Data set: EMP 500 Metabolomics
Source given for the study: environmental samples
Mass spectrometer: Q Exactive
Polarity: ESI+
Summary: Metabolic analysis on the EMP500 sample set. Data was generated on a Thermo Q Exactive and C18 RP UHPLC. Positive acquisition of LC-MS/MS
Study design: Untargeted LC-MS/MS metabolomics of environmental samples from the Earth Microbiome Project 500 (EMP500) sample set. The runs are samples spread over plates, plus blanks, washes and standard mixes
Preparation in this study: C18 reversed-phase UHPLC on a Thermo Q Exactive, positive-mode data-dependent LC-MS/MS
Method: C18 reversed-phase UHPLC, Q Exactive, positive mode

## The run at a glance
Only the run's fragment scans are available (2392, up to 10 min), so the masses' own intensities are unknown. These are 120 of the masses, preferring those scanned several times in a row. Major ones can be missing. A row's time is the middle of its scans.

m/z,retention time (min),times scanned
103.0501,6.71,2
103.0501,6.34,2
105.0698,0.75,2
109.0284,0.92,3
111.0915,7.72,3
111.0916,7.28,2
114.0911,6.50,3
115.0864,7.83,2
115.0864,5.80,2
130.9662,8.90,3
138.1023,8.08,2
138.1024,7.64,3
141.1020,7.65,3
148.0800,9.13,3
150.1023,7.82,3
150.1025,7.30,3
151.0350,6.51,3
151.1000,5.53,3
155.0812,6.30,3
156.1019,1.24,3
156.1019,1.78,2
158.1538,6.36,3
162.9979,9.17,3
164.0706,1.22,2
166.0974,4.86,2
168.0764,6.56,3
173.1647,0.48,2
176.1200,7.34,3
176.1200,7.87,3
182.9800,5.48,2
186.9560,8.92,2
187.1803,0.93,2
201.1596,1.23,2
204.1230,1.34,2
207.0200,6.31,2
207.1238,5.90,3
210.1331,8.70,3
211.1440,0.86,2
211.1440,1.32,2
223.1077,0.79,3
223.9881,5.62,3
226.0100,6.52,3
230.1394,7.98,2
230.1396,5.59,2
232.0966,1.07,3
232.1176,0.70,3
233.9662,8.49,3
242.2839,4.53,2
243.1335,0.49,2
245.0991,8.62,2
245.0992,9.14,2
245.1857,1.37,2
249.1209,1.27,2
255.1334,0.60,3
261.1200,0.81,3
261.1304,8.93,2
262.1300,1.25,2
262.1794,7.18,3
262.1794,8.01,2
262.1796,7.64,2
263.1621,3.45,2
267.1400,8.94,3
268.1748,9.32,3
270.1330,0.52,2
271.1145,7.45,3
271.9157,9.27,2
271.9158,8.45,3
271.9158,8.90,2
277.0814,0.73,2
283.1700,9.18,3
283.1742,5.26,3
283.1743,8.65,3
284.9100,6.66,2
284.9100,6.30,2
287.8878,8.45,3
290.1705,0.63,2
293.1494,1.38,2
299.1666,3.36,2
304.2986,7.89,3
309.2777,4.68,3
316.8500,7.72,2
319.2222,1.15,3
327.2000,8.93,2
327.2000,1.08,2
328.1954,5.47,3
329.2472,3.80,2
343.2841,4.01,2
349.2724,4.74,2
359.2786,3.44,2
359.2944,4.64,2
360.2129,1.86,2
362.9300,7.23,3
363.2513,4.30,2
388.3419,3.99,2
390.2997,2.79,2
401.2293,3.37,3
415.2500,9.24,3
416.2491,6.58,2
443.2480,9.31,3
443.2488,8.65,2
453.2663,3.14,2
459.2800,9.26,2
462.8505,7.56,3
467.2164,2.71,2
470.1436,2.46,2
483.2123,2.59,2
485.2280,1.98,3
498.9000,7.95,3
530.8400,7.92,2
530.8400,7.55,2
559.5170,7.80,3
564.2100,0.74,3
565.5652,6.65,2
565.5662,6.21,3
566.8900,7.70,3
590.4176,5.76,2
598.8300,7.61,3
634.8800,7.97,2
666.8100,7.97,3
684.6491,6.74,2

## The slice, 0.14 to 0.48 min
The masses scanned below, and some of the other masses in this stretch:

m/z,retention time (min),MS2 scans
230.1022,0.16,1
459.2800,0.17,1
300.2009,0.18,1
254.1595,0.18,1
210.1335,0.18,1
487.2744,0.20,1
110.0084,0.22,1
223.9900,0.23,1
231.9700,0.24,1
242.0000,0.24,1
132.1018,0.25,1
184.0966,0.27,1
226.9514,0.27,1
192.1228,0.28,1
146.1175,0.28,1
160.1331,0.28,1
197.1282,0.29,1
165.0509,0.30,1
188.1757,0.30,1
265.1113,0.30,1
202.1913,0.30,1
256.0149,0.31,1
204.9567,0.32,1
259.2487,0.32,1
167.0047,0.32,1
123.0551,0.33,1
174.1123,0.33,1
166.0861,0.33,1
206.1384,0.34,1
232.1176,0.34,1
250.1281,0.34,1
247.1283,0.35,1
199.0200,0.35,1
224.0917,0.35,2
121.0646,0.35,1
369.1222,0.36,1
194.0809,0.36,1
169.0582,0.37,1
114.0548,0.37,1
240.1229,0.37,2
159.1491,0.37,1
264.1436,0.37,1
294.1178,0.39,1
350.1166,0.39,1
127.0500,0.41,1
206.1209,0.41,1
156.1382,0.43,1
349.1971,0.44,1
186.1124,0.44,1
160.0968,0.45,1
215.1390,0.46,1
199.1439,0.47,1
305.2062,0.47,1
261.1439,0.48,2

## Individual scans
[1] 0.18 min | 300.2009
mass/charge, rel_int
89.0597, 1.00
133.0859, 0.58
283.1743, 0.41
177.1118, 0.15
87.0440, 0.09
C12H26O7, seen as [M+NH4]+; assigned to Hexaethylene glycol, OCCOCCOCCOCCOCCOCCO.
Annotated peaks:
  283.1743 = C12H27O7+ (NH3 lost)
  133.0859 = C6H13O3+
  89.0597 = C4H9O2+
  87.0440 = C4H7O2+
Candidates for C12H26O7 [M+NH4]+, with the chance of each:
  Hexaethylene glycol, OCCOCCOCCOCCOCCOCCO (95%)
  none of these (5%)

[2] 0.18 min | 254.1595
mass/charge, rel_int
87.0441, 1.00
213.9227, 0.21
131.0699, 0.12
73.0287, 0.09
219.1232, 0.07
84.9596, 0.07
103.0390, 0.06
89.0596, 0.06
C10H24NO6+; most likely C10H20O6 as [M+NH4]+. No structure assigned.
Annotated peaks:
  219.1232 = C10H19O5+ (H2O + NH3 lost)
  131.0699 = C6H11O3+
  103.0390 = C4H7O3+
  89.0596 = C4H9O2+
  87.0441 = C4H7O2+
  73.0287 = C3H5O2+
Candidates for C10H20O6 [M+NH4]+, with the chance of each:
  O=CCOCCOCCOCCOCCO (15%)
  2-[2-[2-(2-hydroxyethoxy)ethoxy]ethoxy]ethyl acetate, CC(=O)OCCOCCOCCOCCO (in silico) (3%)
  none of these (82%)

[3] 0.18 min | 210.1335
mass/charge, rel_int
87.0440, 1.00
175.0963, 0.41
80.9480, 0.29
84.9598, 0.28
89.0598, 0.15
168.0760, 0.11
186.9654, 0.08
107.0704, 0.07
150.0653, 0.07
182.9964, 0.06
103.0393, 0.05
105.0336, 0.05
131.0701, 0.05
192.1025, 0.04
C8H20NO5+; most likely C8H16O5 as [M+NH4]+. No structure assigned.
Annotated peaks:
  175.0963 = C8H15O4+ (H2O + NH3 lost)
  131.0701 = C6H11O3+
  107.0704 = C4H11O3+
  105.0336 = C7H5O+
  103.0393 = C4H7O3+
  89.0598 = C4H9O2+
  87.0440 = C4H7O2+
Candidates for C8H16O5 [M+NH4]+, with the chance of each:
  2-[2-[2-(2-hydroxyethoxy)ethoxy]ethoxy]acetaldehyde, O=CCOCCOCCOCCO (9%)
  2-(2-hydroxyethoxy)ethyl 4-hydroxybutanoate, O=C(CCCO)OCCOCCO (9%)
  none of these (82%)

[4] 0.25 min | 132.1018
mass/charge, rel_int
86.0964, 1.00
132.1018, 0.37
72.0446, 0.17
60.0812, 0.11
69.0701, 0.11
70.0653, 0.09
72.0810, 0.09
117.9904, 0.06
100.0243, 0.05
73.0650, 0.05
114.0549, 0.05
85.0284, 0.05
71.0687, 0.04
C6H14NO2+; most likely C6H13NO2 as [M+H]+. No structure assigned. Class: Carboxylic acids and derivatives.
Annotated peaks:
  132.1018 = C6H14NO2+ precursor
  86.0964 = C5H12N+ (CH2O2 lost)
  73.0650 = C4H9O+ (C2H5NO lost)
  72.0810 = C4H10N+ (C2H4O2 lost)
  72.0446 = C3H6NO+ (C3H8O lost)
  70.0653 = C4H8N+ (C2H6O2 lost)
  69.0701 = C5H9+ (CH5NO2 lost)
  60.0812 = C3H10N+ (C3H4O2 lost)
Candidates for C6H13NO2 [M+H]+, with the chance of each:
  Leucine, CC(C)CC(N)C(=O)O (48%)
  Isoleucine, CCC(C)C(N)C(=O)O (8%)
  none of these (44%)

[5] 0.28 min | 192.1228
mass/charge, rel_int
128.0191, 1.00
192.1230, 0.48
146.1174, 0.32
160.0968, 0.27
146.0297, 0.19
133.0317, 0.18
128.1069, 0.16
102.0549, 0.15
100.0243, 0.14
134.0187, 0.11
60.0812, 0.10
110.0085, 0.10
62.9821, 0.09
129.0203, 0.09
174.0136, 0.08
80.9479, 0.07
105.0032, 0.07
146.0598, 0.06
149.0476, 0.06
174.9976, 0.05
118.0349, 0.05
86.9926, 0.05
Ion formula C8H18NO4+; adduct and structure open. Another ion of the same compound would help confirm this.

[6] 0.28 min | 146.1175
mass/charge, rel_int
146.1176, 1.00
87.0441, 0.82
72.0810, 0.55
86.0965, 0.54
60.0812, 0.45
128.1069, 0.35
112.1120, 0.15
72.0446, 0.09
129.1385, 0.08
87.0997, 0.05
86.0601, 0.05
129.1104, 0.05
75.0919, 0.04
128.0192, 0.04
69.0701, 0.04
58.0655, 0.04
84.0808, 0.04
Ion formula C7H16NO2+; adduct and structure open.
Annotated peaks:
  146.1176 = C7H16NO2+ precursor
  128.1069 = C7H14NO+ (H2O lost)
  87.0441 = C4H7O2+ (C3H9N lost)
  86.0965 = C5H12N+ (C2H4O2 lost)
  86.0601 = C4H8NO+ (C3H8O lost)
  84.0808 = C5H10N+ (C2H6O2 lost)
  72.0810 = C4H10N+ (C3H6O2 lost)
  72.0446 = C3H6NO+ (C4H10O lost)
  69.0701 = C5H9+ (C2H7NO2 lost)
  60.0812 = C3H10N+ (C4H6O2 lost)
  58.0655 = C3H8N+ (C4H8O2 lost)

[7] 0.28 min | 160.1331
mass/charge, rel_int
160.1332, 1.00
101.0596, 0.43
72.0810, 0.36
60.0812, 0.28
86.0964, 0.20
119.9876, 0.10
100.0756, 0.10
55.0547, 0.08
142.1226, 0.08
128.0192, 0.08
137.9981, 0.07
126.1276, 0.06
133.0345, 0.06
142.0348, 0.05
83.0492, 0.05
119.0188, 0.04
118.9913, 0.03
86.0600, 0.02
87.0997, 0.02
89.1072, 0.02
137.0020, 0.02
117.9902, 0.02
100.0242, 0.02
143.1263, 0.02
Ion formula C8H18NO2+; adduct and structure open.
Annotated peaks:
  160.1332 = C8H18NO2+ precursor
  142.1226 = C8H16NO+ (H2O lost)
  101.0596 = C5H9O2+ (C3H9N lost)
  100.0756 = C5H10NO+ (C3H8O lost)
  86.0964 = C5H12N+ (C3H6O2 lost)
  86.0600 = C4H8NO+ (C4H10O lost)
  83.0492 = C5H7O+
  72.0810 = C4H10N+ (C4H8O2 lost)
  60.0812 = C3H10N+
  55.0547 = C4H7+

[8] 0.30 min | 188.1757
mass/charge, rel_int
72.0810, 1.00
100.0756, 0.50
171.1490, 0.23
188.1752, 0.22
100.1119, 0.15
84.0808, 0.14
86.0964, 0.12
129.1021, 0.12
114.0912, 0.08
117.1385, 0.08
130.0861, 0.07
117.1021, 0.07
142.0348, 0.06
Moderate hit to N1-Acetylspermidine, CC(=O)NCCCNCCCCN; C9H21N3O as [M+H]+. The formula is firmer than the structure. Compound class: Organic acids and derivatives > Carboximidic acids and derivatives.
Annotated peaks:
  188.1752 = C9H22N3O+ precursor
  171.1490 = C9H19N2O+ (NH3 lost)
  129.1021 = C6H13N2O+ (C3H9N lost)
  117.1021 = C5H13N2O+ (C4H9N lost)
  114.0912 = C6H12NO+ (C3H10N2 lost)
  100.0756 = C5H10NO+ (C4H12N2 lost)
  86.0964 = C5H12N+
  84.0808 = C5H10N+
  72.0810 = C4H10N+

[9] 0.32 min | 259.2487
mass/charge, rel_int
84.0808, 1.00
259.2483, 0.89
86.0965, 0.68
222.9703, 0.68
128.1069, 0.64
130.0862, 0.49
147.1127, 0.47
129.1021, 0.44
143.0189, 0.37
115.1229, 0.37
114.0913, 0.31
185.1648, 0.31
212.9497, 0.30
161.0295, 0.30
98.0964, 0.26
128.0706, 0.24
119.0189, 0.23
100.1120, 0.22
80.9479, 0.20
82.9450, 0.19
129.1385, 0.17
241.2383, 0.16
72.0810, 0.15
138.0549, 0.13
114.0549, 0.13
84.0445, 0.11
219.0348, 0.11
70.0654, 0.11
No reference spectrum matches. No confident formula. Losses from the precursor: H2O to 241.2383. Low-mass fragments fit 129.1385 C7H17N2+, 129.1021 C6H13N2O+, 128.1069 C7H14NO+, 115.1229 C6H15N2+, 114.0913 C6H12NO+, 100.1120 C6H14N+, 98.0964 C6H12N+, 86.0965 C5H12N+, 84.0808 C5H10N+, 72.0810 C4H10N+, 70.0654 C4H8N+. Possible markers: 86.0965 (leucine or isoleucine immonium), 84.0808 (lysine or pipecolate immonium).

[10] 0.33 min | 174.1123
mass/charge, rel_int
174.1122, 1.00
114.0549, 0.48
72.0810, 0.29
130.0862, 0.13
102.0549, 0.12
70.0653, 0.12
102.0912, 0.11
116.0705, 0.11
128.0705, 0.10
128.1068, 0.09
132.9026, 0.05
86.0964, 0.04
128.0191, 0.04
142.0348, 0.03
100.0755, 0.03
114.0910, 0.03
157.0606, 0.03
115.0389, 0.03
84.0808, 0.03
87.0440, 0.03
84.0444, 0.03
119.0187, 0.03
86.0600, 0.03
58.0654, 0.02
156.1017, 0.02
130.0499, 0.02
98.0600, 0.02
Ion formula C8H16NO3+; adduct and structure open.
Annotated peaks:
  174.1122 = C8H16NO3+ precursor
  156.1017 = C8H14NO2+ (H2O lost)
  130.0862 = C6H12NO2+ (C2H4O lost)
  130.0499 = C5H8NO3+ (C3H8 lost)
  128.1068 = C7H14NO+ (CH2O2 lost)
  128.0705 = C6H10NO2+ (C2H6O lost)
  116.0705 = C5H10NO2+ (C3H6O lost)
  115.0389 = C5H7O3+ (C3H9N lost)
  114.0910 = C6H12NO+ (C2H4O2 lost)
  114.0549 = C5H8NO2+ (C3H8O lost)
  102.0912 = C5H12NO+ (C3H4O2 lost)
  102.0549 = C4H8NO2+ (C4H8O lost)
  100.0755 = C5H10NO+ (C3H6O2 lost)
  98.0600 = C5H8NO+ (C3H8O2 lost)
  87.0440 = C4H7O2+ (C4H9NO lost)
  86.0964 = C5H12N+ (C3H4O3 lost)
  86.0600 = C4H8NO+ (C4H8O2 lost)
  84.0808 = C5H10N+ (C3H6O3 lost)
  84.0444 = C4H6NO+ (C4H10O2 lost)
  72.0810 = C4H10N+
  70.0653 = C4H8N+
  58.0654 = C3H8N+

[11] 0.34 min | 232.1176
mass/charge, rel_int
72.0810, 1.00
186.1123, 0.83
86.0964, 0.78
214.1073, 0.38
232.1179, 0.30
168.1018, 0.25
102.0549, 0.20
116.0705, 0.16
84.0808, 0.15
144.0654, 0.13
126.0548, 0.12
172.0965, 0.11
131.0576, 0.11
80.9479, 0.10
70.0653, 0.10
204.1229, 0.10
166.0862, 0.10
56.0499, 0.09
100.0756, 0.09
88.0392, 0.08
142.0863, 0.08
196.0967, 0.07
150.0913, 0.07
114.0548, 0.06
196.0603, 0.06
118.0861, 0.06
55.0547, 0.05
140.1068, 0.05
Ion formula C10H18NO5+; adduct and structure open.
Annotated peaks:
  232.1179 = C10H18NO5+ precursor
  214.1073 = C10H16NO4+ (H2O lost)
  204.1229 = C9H18NO4+ (CO lost)
  196.0967 = C10H14NO3+ (2 H2O lost)
  186.1123 = C9H16NO3+ (CH2O2 lost)
  172.0965 = C8H14NO3+ (C2H4O2 lost)
  168.1018 = C9H14NO2+ (CH2O2 + H2O lost)
  166.0862 = C9H12NO2+
  150.0913 = C9H12NO+
  144.0654 = C6H10NO3+ (C4H8O2 lost)
  142.0863 = C7H12NO2+ (C3H6O3 lost)
  140.1068 = C8H14NO+ (C2H4O4 lost)
  126.0548 = C6H8NO2+
  118.0861 = C5H12NO2+
  116.0705 = C5H10NO2+
  114.0548 = C5H8NO2+
  102.0549 = C4H8NO2+
  100.0756 = C5H10NO+
  88.0392 = C3H6NO2+
  86.0964 = C5H12N+
  84.0808 = C5H10N+
  72.0810 = C4H10N+
  70.0653 = C4H8N+
  56.0499 = C3H6N+
  55.0547 = C4H7+

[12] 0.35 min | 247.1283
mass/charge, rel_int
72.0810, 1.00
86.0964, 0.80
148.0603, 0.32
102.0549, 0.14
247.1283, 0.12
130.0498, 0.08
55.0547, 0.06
[M+H]+ of C10H18N2O5. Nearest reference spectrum Val-Glu, CC(C)C(N)C(=O)NC(CCC(=O)O)C(=O)O; the fit is partial, so an isomer is as likely. Class: Organic acids and derivatives / Carboxylic acids and derivatives.
Annotated peaks:
  247.1283 = C10H19N2O5+ precursor
  148.0603 = C5H10NO4+ (C5H9NO lost)
  130.0498 = C5H8NO3+
  102.0549 = C4H8NO2+
  72.0810 = C4H10N+
  55.0547 = C4H7+

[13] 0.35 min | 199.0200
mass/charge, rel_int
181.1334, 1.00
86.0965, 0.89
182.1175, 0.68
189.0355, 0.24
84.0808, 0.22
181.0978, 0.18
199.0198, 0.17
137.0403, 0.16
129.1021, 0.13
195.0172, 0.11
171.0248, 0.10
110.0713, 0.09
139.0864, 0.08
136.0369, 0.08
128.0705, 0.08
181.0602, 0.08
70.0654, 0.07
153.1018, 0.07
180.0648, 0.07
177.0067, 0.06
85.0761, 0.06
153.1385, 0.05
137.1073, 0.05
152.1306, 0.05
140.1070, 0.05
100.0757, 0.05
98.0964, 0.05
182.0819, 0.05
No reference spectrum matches. No confident formula. Losses from the precursor: CO to 171.0248.

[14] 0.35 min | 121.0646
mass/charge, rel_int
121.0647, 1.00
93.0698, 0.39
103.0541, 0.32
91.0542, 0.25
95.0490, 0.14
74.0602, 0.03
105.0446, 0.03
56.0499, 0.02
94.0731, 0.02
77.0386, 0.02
Ion formula C8H9O+; adduct and structure open.
Annotated peaks:
  121.0647 = C8H9O+ precursor
  103.0541 = C8H7+ (H2O lost)
  95.0490 = C6H7O+ (C2H2 lost)
  93.0698 = C7H9+ (CO lost)
  91.0542 = C7H7+ (CH2O lost)
  77.0386 = C6H5+ (C2H4O lost)

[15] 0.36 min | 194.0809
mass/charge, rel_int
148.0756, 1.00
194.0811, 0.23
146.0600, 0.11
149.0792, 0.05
C10H12NO3+; most likely C10H11NO3 as [M+H]+. No structure assigned.
Annotated peaks:
  194.0811 = C10H12NO3+ precursor
  148.0756 = C9H10NO+ (CH2O2 lost)
  146.0600 = C9H8NO+ (CH4O2 lost)
Candidates for C10H11NO3 [M+H]+, with the chance of each:
  7-hydroxy-1,2,3,4-tetrahydroisoquinoline-3-carboxylic acid, O=C(O)C1Cc2ccc(O)cc2CN1 (19%)
  6-hydroxy-1,2,3,4-tetrahydroisoquinoline-3-carboxylic acid, O=C(O)C1Cc2cc(O)ccc2CN1 (7%)
  none of these (74%)

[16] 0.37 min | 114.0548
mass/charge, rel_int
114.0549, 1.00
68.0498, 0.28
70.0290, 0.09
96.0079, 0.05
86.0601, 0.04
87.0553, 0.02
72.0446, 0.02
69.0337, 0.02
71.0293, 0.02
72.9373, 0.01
Ion formula C5H8NO2+; adduct and structure open. Class: Carboxylic acids and derivatives.
Annotated peaks:
  114.0549 = C5H8NO2+ precursor
  86.0601 = C4H8NO+ (CO lost)
  72.0446 = C3H6NO+ (C2H2O lost)
  70.0290 = C3H4NO+ (C2H4O lost)
  69.0337 = C4H5O+ (CH3NO lost)
  68.0498 = C4H6N+ (CH2O2 lost)
Candidates, with the chance of each:
  1-Pyrroline-5-carboxylic acid, O=C(O)C1CCC=N1 as [M+H]+ (17%)
  4-hydroxyproline, O=C(O)C1CC(O)CN1 as [M+H-H2O]+ (5%)
  Propargylglycine, C#CCC(N)C(=O)O as [M+H]+ (4%)
  Acetic acid, 2-(prop-2-ynylamino)-, C#CCNCC(=O)O as [M+H]+ (3%)
  none of these (71%)

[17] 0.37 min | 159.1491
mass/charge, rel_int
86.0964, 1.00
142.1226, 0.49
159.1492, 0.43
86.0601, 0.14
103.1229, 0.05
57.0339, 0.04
Neutral formula C8H18N2O ([M+H]+); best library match C3:0 Cadaverine, SMILES C(CCCN)CNC(=O)CC.
Annotated peaks:
  159.1492 = C8H19N2O+ precursor
  142.1226 = C8H16NO+ (NH3 lost)
  103.1229 = C5H15N2+ (C3H4O lost)
  86.0964 = C5H12N+ (C3H7NO lost)
  86.0601 = C4H8NO+ (C4H11N lost)
  57.0339 = C3H5O+

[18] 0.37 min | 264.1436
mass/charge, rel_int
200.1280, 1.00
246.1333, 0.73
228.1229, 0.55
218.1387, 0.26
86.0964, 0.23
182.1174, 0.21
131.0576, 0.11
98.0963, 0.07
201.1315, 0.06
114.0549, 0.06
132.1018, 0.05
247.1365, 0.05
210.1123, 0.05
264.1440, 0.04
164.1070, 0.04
Level 3: related to the [M+H]+ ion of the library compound, CC(C)CC(NC(C=O)C(O)C(O)C(O)CO)C(=O)O, with -CH2O (-30.0106 Da). That gives C11H21NO6 ([M+H]+). The formula is firmer than the structure.
Annotated peaks:
  264.1440 = C11H22NO6+ precursor
  246.1333 = C11H20NO5+ (H2O lost)
  228.1229 = C11H18NO4+ (2 H2O lost)
  218.1387 = C10H20NO4+ (CH2O2 lost)
  210.1123 = C11H16NO3+ (3 H2O lost)
  200.1280 = C10H18NO3+ (CH2O2 + H2O lost)
  182.1174 = C10H16NO2+
  164.1070 = C10H14NO+
  132.1018 = C6H14NO2+
  114.0549 = C5H8NO2+
  98.0963 = C6H12N+
  86.0964 = C5H12N+

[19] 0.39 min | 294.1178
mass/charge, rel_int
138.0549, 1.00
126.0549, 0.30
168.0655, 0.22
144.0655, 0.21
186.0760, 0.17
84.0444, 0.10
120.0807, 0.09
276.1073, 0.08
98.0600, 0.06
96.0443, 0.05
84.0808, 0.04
[M+H]+, C11H19NO8, C1(O)OC(CO)C(O)C(OC(C)C(=O)O)C1NC(C)=O, N-Acetylmuramic Acid [level 2]. Belongs to Organic oxygen compounds > Organooxygen compounds.
Annotated peaks:
  276.1073 = C11H18NO7+ (H2O lost)
  186.0760 = C8H12NO4+
  168.0655 = C8H10NO3+
  144.0655 = C6H10NO3+
  138.0549 = C7H8NO2+
  126.0549 = C6H8NO2+
  98.0600 = C5H8NO+
  96.0443 = C5H6NO+
  84.0444 = C4H6NO+

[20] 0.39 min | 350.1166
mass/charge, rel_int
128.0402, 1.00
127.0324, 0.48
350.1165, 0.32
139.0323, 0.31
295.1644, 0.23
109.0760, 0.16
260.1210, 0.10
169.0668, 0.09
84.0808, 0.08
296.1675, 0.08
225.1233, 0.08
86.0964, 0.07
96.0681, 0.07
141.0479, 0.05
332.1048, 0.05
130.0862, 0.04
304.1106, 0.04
C16H20N3O4S+; most likely C16H19N3O4S as [M+H]+. No structure assigned. Class: Carboxylic acids and derivatives.
Annotated peaks:
  350.1165 = C16H20N3O4S+ precursor
  332.1048 = C16H18N3O3S+ (H2O lost)
  304.1106 = C15H18N3O2S+ (CH2O2 lost)
  260.1210 = C14H18N3S+ (C2H2O4 lost)
  225.1233 = C11H17N2O3+
  141.0479 = C6H9N2S+
  139.0323 = C6H7N2S+
  130.0862 = C6H12NO2+
  127.0324 = C5H7N2S+
  109.0760 = C6H9N2+
  86.0964 = C5H12N+
  84.0808 = C5H10N+

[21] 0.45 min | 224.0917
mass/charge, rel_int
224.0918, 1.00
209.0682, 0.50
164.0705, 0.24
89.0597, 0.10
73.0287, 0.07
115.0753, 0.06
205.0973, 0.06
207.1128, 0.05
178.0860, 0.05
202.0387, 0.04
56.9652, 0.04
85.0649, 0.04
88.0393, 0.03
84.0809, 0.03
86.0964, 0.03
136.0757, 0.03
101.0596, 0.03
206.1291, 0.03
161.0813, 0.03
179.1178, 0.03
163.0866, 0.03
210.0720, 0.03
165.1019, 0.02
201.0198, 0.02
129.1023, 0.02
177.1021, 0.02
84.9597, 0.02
Ion formula C11H14NO4+; adduct and structure open.
Annotated peaks:
  224.0918 = C11H14NO4+ precursor
  209.0682 = C10H11NO4+•
  178.0860 = C10H12NO2+ (CH2O2 lost)
  164.0705 = C9H10NO2+ (C2H4O2 lost)
  136.0757 = C8H10NO+ (C3H4O3 lost)
  115.0753 = C6H11O2+
  101.0596 = C5H9O2+
  89.0597 = C4H9O2+
  88.0393 = C3H6NO2+
  85.0649 = C5H9O+
  84.0809 = C5H10N+
  73.0287 = C3H5O2+

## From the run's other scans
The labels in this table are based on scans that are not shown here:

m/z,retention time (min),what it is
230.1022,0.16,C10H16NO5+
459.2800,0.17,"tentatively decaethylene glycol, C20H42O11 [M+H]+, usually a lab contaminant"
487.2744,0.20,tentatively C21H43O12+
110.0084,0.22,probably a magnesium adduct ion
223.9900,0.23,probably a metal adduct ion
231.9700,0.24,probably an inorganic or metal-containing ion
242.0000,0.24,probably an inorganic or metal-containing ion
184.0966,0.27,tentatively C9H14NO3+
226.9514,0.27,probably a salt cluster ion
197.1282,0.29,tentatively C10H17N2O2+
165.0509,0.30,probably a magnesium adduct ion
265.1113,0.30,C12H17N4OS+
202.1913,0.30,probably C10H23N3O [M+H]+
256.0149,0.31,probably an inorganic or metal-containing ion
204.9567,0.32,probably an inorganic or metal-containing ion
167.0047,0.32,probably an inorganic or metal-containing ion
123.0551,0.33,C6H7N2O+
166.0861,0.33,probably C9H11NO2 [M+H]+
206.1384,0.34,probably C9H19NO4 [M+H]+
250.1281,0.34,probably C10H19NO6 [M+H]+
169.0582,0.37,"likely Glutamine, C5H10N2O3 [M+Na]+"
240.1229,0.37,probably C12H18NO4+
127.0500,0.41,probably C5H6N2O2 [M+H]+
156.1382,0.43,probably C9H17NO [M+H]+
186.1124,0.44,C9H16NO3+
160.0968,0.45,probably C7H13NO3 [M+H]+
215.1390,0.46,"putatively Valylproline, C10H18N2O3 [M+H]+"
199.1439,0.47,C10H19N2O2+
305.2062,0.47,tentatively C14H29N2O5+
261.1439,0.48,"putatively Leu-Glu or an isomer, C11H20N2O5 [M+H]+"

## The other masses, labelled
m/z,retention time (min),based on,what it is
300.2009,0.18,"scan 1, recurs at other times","Hexaethylene glycol, C12H26O7 [M+NH4]+, usually a lab contaminant (perhaps background, or a peak's tail)"
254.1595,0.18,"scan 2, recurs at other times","probably C10H20O6 [M+NH4]+ (perhaps background, or a peak's tail)"
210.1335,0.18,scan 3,probably C8H16O5 [M+NH4]+
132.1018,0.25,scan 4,probably C6H13NO2 [M+H]+
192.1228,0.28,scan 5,probably C8H18NO4+
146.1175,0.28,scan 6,C7H16NO2+
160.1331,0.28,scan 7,C8H18NO2+
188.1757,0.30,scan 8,"tentatively N1-Acetylspermidine or an isomer, C9H21N3O [M+H]+"
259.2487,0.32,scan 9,not assigned
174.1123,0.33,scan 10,C8H16NO3+
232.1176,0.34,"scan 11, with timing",probably [M+H-H2O]+ of the molecule that gives 250.1281 (C10H19NO6)
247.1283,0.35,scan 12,"tentatively Val-Glu or an isomer, C10H18N2O5 [M+H]+"
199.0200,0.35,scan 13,not assigned
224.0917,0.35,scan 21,C11H14NO4+
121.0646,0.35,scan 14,C8H9O+
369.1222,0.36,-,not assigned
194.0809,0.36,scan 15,probably C10H11NO3 [M+H]+
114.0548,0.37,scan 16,C5H8NO2+
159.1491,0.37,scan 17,"putatively C3:0 Cadaverine, C8H18N2O [M+H]+"
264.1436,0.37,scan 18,probably C11H21NO6 [M+H]+
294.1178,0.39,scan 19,"putatively N-Acetylmuramic Acid, C11H19NO8 [M+H]+"
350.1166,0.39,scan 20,probably C16H19N3O4S [M+H]+
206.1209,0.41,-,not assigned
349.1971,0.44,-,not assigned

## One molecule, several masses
- At 0.34 min, 2 masses probably come from one molecule, C10H19NO6: 250.1281 [M+H]+ and 232.1176 [M+H-H2O]+.